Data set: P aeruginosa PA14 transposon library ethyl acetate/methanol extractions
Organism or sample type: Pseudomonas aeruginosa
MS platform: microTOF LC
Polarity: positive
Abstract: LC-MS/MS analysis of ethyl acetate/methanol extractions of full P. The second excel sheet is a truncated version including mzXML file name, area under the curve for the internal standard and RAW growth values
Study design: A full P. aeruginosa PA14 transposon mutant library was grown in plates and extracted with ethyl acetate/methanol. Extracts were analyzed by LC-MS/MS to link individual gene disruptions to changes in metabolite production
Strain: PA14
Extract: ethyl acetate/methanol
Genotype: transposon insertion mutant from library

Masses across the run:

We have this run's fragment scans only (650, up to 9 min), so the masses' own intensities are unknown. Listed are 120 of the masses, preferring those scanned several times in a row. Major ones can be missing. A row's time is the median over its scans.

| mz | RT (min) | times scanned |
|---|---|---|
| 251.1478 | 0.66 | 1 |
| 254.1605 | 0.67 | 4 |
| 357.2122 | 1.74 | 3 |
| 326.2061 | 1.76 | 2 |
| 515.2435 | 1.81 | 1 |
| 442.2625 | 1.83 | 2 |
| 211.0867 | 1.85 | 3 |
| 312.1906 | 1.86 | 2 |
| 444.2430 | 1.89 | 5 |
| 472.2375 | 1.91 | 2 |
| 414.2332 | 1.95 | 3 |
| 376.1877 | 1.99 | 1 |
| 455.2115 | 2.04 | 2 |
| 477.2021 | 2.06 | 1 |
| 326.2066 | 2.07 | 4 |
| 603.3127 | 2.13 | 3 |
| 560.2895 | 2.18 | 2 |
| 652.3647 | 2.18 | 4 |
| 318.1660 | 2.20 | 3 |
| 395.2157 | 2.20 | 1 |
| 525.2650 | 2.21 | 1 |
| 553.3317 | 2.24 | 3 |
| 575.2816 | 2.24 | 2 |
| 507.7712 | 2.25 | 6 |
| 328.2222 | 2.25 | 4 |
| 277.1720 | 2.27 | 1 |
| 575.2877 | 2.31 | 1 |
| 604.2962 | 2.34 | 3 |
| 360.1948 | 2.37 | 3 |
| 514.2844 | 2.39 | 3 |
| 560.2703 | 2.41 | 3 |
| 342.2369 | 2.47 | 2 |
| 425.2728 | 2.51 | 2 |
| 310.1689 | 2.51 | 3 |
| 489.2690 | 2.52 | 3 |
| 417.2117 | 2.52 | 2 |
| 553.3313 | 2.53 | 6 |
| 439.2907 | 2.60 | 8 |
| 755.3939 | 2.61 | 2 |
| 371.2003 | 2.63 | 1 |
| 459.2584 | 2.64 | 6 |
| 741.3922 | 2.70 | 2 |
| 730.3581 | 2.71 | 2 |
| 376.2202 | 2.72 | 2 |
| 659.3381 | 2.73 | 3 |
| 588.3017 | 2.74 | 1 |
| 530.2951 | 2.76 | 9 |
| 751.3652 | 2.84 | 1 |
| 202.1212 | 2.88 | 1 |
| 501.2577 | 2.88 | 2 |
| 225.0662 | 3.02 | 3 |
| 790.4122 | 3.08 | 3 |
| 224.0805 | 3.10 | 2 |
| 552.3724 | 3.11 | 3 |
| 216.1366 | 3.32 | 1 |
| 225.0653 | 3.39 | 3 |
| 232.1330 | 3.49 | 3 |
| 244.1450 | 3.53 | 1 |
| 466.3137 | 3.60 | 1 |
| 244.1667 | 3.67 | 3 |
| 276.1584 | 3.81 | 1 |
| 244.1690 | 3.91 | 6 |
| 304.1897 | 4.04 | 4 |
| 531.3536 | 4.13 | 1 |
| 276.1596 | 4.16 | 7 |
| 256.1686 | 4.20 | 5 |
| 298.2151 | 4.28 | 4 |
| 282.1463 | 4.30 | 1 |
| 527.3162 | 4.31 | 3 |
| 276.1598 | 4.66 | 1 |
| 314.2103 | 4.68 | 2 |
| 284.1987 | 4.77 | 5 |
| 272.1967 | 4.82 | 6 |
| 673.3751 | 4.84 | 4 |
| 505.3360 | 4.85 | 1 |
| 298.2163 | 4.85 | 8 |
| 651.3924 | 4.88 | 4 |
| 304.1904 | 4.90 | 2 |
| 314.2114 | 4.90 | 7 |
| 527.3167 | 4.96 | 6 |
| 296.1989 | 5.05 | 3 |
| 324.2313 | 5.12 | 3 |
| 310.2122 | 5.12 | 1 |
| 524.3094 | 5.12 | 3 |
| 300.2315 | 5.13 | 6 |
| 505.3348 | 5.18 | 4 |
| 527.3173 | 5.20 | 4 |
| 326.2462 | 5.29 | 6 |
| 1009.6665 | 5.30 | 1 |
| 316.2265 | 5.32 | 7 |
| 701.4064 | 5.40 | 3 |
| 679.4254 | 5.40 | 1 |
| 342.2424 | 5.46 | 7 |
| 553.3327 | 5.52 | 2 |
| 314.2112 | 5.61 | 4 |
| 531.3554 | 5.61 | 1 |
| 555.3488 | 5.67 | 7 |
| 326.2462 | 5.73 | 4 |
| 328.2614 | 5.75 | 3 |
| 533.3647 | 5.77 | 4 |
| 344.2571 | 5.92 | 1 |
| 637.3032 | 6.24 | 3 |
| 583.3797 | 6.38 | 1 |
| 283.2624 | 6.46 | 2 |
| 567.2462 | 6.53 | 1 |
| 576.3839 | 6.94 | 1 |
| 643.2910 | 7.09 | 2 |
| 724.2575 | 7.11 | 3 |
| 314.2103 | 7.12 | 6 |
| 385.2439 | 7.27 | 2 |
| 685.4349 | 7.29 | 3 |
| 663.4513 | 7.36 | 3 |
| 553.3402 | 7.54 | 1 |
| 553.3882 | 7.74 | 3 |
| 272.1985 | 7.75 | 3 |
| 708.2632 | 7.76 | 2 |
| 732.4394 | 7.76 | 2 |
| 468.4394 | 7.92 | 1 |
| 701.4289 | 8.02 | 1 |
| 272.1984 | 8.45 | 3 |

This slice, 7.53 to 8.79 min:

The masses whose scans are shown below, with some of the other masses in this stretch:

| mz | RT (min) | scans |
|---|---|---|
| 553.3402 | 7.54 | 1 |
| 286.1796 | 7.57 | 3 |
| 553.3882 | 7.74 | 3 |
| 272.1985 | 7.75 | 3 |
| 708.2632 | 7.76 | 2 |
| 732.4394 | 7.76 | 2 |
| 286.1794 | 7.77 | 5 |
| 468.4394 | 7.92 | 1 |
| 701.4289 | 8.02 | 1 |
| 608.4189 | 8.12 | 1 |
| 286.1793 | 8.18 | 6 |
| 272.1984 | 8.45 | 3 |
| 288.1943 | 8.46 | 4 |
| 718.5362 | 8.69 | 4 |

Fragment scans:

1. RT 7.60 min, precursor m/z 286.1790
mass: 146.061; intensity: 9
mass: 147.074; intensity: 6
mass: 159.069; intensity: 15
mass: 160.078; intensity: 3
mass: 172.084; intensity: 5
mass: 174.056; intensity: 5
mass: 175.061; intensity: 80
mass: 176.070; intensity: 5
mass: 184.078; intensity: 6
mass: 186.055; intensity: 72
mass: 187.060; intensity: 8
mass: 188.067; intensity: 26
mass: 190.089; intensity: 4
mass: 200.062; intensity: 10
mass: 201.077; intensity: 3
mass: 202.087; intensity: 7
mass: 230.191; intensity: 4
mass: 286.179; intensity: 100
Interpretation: Ion C18H24NO2+, likely [M+H]+ of C18H23NO2; structure open. (p = 0.92). Likely class: Quinolines and derivatives.
Annotated peaks: 286.179: precursor | 230.191: C16H24N+ loss of C2O2 | 202.087: C12H12NO2+ loss of C6H12 | 186.055: C11H8NO2+ | 176.070: C10H10NO2+ | 174.056: C10H8NO2+ | 146.061: C9H8NO+

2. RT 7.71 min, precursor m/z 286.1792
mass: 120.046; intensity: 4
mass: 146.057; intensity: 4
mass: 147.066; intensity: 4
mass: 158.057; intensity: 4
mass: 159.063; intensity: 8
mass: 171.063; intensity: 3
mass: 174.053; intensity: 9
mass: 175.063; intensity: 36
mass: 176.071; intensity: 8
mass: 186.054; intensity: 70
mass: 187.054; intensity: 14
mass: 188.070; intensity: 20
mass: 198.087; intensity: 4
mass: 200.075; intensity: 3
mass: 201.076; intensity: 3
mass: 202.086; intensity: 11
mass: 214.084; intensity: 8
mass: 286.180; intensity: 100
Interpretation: Ion C18H24NO2+, likely [M+H]+ of C18H23NO2; structure open. (p = 0.93). Likely class: Quinolines and derivatives.
Annotated peaks: 286.180: precursor | 214.084: C13H12NO2+ loss of C5H12 | 202.086: C12H12NO2+ loss of C6H12 | 188.070: C11H10NO2+ loss of C7H14 | 186.054: C11H8NO2+ | 176.071: C10H10NO2+ | 174.053: C10H8NO2+
Ranked candidates for C18H23NO2 [M+H]+: 1-hydroxy-2-(non-1-en-1-yl)quinolin-4-one, CCCCCCCC=Cc1cc(=O)c2ccccc2n1O: 0.31 | CCCCCCCC=Cc1[nH]c2ccccc2c(=O)c1O (in silico): 0.12 | none of these: 0.57

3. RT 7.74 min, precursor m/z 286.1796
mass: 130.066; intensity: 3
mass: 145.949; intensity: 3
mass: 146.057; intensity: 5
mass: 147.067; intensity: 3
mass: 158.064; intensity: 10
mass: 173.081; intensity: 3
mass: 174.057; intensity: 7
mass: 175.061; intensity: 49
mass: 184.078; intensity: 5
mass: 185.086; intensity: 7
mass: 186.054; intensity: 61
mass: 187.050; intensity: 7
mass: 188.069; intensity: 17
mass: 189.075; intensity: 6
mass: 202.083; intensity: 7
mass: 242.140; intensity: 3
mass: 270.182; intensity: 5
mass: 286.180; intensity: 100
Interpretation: Ion C18H24NO2+, likely [M+H]+ of C18H23NO2; structure open. (p = 0.95). Likely class: Quinolines and derivatives.
Annotated peaks: 286.180: precursor | 188.069: C11H10NO2+ loss of C7H14 | 186.054: C11H8NO2+ | 130.066: C9H8N+

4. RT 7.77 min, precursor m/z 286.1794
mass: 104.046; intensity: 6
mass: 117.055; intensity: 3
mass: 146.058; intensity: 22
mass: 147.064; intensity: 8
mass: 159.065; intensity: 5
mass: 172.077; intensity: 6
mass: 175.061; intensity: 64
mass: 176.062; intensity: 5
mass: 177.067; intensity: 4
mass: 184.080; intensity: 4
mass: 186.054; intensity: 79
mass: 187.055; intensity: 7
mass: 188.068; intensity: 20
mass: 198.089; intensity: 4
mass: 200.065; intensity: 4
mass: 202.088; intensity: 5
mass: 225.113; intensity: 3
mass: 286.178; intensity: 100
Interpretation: Ion C18H24NO2+, likely [M+H]+ of C18H23NO2; structure open. (p = 0.93). Likely class: Quinolines and derivatives.
Annotated peaks: 286.178: precursor | 202.088: C12H12NO2+ loss of C6H12 | 198.089: C13H12NO+ loss of C5H12O | 186.054: C11H8NO2+ | 172.077: C11H10NO+ | 146.058: C9H8NO+

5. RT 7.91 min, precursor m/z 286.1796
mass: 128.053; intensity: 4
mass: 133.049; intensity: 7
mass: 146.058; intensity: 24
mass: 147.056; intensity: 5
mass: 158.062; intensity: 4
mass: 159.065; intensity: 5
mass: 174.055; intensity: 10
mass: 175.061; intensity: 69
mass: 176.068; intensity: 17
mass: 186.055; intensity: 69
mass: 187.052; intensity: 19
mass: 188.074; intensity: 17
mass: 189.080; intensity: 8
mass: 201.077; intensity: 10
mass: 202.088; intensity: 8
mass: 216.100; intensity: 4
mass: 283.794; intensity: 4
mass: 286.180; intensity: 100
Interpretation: Ion C18H24NO2+, likely [M+H]+ of C18H23NO2; structure open. (p = 0.95). Likely class: Quinolines and derivatives.
Annotated peaks: 286.180: precursor | 216.100: C13H14NO2+ loss of C5H10 | 202.088: C12H12NO2+ loss of C6H12 | 186.055: C11H8NO2+ | 174.055: C10H8NO2+ | 146.058: C9H8NO+
Ranked candidates for C18H23NO2 [M+H]+: 1-hydroxy-2-(non-1-en-1-yl)quinolin-4-one, CCCCCCCC=Cc1cc(=O)c2ccccc2n1O: 0.25 | CCCCCCCC=Cc1[nH]c2ccccc2c(=O)c1O (in silico): 0.09 | none of these: 0.66

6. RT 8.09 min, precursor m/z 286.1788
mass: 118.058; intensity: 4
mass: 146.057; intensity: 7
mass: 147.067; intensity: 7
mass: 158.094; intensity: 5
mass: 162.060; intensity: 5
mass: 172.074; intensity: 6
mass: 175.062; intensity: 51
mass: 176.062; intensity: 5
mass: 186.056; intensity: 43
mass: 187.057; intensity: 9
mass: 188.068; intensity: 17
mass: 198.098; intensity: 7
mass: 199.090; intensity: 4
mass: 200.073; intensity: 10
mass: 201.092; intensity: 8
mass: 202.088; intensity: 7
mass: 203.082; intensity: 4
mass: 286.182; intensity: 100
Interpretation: Ion C18H24NO2+, likely [M+H]+ of C18H23NO2; structure open. (p = 0.93). Likely class: Quinolines and derivatives.
Annotated peaks: 286.182: precursor | 202.088: C12H12NO2+ loss of C6H12 | 201.092: C13H13O2+ loss of C5H11N | 188.068: C11H10NO2+ loss of C7H14 | 186.056: C11H8NO2+ | 172.074: C11H10NO+
Ranked candidates for C18H23NO2 [M+H]+: 1-hydroxy-2-(non-1-en-1-yl)quinolin-4-one, CCCCCCCC=Cc1cc(=O)c2ccccc2n1O: 0.31 | CCCCCCCC=Cc1[nH]c2ccccc2c(=O)c1O (in silico): 0.12 | none of these: 0.57

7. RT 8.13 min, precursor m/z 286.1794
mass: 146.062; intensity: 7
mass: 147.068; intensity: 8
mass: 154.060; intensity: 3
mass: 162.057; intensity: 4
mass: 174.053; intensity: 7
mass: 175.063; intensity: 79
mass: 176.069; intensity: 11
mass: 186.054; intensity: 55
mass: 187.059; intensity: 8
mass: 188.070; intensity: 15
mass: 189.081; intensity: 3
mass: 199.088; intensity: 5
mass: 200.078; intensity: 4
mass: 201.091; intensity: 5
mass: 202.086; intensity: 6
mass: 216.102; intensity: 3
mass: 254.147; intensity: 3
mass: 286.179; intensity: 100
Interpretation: Ion C18H24NO2+, likely [M+H]+ of C18H23NO2; structure open. (p = 0.94). Likely class: Quinolines and derivatives.
Annotated peaks: 286.179: precursor | 216.102: C13H14NO2+ loss of C5H10 | 202.086: C12H12NO2+ loss of C6H12 | 201.091: C13H13O2+ loss of C5H11N | 188.070: C11H10NO2+ loss of C7H14 | 186.054: C11H8NO2+ | 174.053: C10H8NO2+

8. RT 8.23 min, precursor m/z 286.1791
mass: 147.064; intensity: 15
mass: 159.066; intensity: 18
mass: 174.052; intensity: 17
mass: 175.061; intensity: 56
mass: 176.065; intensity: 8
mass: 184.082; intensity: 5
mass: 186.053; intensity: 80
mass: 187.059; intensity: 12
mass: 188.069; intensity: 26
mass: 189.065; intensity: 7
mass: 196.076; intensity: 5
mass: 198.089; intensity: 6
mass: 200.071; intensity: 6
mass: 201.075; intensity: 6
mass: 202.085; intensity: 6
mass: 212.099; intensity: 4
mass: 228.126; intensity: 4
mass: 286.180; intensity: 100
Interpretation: Ion C18H24NO2+, likely [M+H]+ of C18H23NO2; structure open. (p = 0.92). Likely class: Quinolines and derivatives.
Annotated peaks: 286.180: precursor | 202.085: C12H12NO2+ loss of C6H12 | 200.071: C12H10NO2+ loss of C6H14 | 198.089: C13H12NO+ loss of C5H12O | 188.069: C11H10NO2+ loss of C7H14 | 186.053: C11H8NO2+
Ranked candidates for C18H23NO2 [M+H]+: 1-hydroxy-2-(non-1-en-1-yl)quinolin-4-one, CCCCCCCC=Cc1cc(=O)c2ccccc2n1O: 0.31 | CCCCCCCC=Cc1[nH]c2ccccc2c(=O)c1O (in silico): 0.12 | none of these: 0.57

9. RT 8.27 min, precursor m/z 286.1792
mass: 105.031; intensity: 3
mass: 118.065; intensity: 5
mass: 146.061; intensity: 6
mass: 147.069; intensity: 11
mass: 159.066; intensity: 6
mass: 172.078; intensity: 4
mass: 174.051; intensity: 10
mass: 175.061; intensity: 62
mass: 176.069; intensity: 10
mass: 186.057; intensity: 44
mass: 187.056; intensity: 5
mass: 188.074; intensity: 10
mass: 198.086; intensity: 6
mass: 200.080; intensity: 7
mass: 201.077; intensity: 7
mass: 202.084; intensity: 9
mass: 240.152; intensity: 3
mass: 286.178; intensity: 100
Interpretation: Ion C18H24NO2+, likely [M+H]+ of C18H23NO2; structure open. (p = 0.92). Likely class: Quinolines and derivatives.
Annotated peaks: 286.178: precursor | 186.057: C11H8NO2+ | 176.069: C10H10NO2+ | 172.078: C11H10NO+ | 146.061: C9H8NO+ | 118.065: C8H8N+

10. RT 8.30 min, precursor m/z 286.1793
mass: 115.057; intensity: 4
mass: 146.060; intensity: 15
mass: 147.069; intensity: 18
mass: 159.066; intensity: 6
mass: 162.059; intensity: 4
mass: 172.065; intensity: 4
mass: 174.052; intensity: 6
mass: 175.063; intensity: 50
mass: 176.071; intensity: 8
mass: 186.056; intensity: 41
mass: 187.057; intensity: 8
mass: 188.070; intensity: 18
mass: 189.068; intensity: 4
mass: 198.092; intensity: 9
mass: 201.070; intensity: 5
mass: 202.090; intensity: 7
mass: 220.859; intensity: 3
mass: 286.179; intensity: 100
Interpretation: Ion C18H24NO2+, likely [M+H]+ of C18H23NO2; structure open. (p = 0.92). Likely class: Quinolines and derivatives.
Annotated peaks: 286.179: precursor | 198.092: C13H12NO+ loss of C5H12O | 188.070: C11H10NO2+ loss of C7H14 | 186.056: C11H8NO2+ | 176.071: C10H10NO2+ | 146.060: C9H8NO+

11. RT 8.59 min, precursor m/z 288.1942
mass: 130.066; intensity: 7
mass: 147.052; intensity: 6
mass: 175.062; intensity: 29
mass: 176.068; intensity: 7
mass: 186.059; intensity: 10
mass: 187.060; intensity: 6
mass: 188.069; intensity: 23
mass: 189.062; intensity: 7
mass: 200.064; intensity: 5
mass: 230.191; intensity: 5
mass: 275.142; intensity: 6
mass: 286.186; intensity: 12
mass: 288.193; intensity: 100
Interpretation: The ion is C18H26NO2+. (p = 1.00). Likely class: Quinolines and derivatives.
Annotated peaks: 230.191: C16H24N+ loss of C2H2O2 | 188.069: C11H10NO2+ | 130.066: C9H8N+

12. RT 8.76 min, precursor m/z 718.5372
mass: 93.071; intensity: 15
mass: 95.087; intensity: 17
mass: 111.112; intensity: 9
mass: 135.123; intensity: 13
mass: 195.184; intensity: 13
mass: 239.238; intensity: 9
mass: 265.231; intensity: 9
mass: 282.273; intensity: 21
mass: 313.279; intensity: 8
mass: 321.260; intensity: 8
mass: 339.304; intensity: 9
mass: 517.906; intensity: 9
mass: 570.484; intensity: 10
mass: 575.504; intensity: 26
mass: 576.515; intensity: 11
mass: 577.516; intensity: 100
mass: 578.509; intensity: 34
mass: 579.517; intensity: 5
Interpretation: Lipid PE 34:1 (C39H76NO8P, [M+H]+); chains and positions are not fixed. (p = 0.97).
Annotated peaks: 579.517: C33H72O5P+ | 577.516: C37H69O4+ | 575.504: C37H67O4+ | 339.304: C25H39+ | 239.238: C16H31O+ | 95.087: C7H11+ | 93.071: C7H9+

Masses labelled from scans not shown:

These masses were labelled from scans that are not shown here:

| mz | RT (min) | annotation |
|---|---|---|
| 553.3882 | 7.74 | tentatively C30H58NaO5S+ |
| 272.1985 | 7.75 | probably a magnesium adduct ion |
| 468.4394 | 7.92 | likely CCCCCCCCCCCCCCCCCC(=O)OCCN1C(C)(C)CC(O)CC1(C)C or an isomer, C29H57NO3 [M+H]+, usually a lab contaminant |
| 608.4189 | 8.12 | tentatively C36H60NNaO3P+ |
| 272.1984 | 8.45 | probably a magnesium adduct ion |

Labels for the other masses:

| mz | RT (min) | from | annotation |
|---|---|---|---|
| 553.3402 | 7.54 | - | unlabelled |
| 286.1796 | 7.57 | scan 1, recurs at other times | probably C18H23NO2 [M+H]+ (perhaps background, or a peak's tail) |
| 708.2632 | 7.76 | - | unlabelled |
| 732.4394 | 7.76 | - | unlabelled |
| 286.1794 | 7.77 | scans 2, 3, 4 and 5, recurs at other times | probably C18H23NO2 [M+H]+ (perhaps background, or a peak's tail) |
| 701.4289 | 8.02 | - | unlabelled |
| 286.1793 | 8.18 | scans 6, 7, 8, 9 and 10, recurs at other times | probably C18H23NO2 [M+H]+ (perhaps background, or a peak's tail) |
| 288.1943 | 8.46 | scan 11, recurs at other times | C18H26NO2+ (perhaps background, or a peak's tail) |
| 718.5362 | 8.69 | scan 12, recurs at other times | PE 34:1, C39H76NO8P [M+H]+ (perhaps background, or a peak's tail) |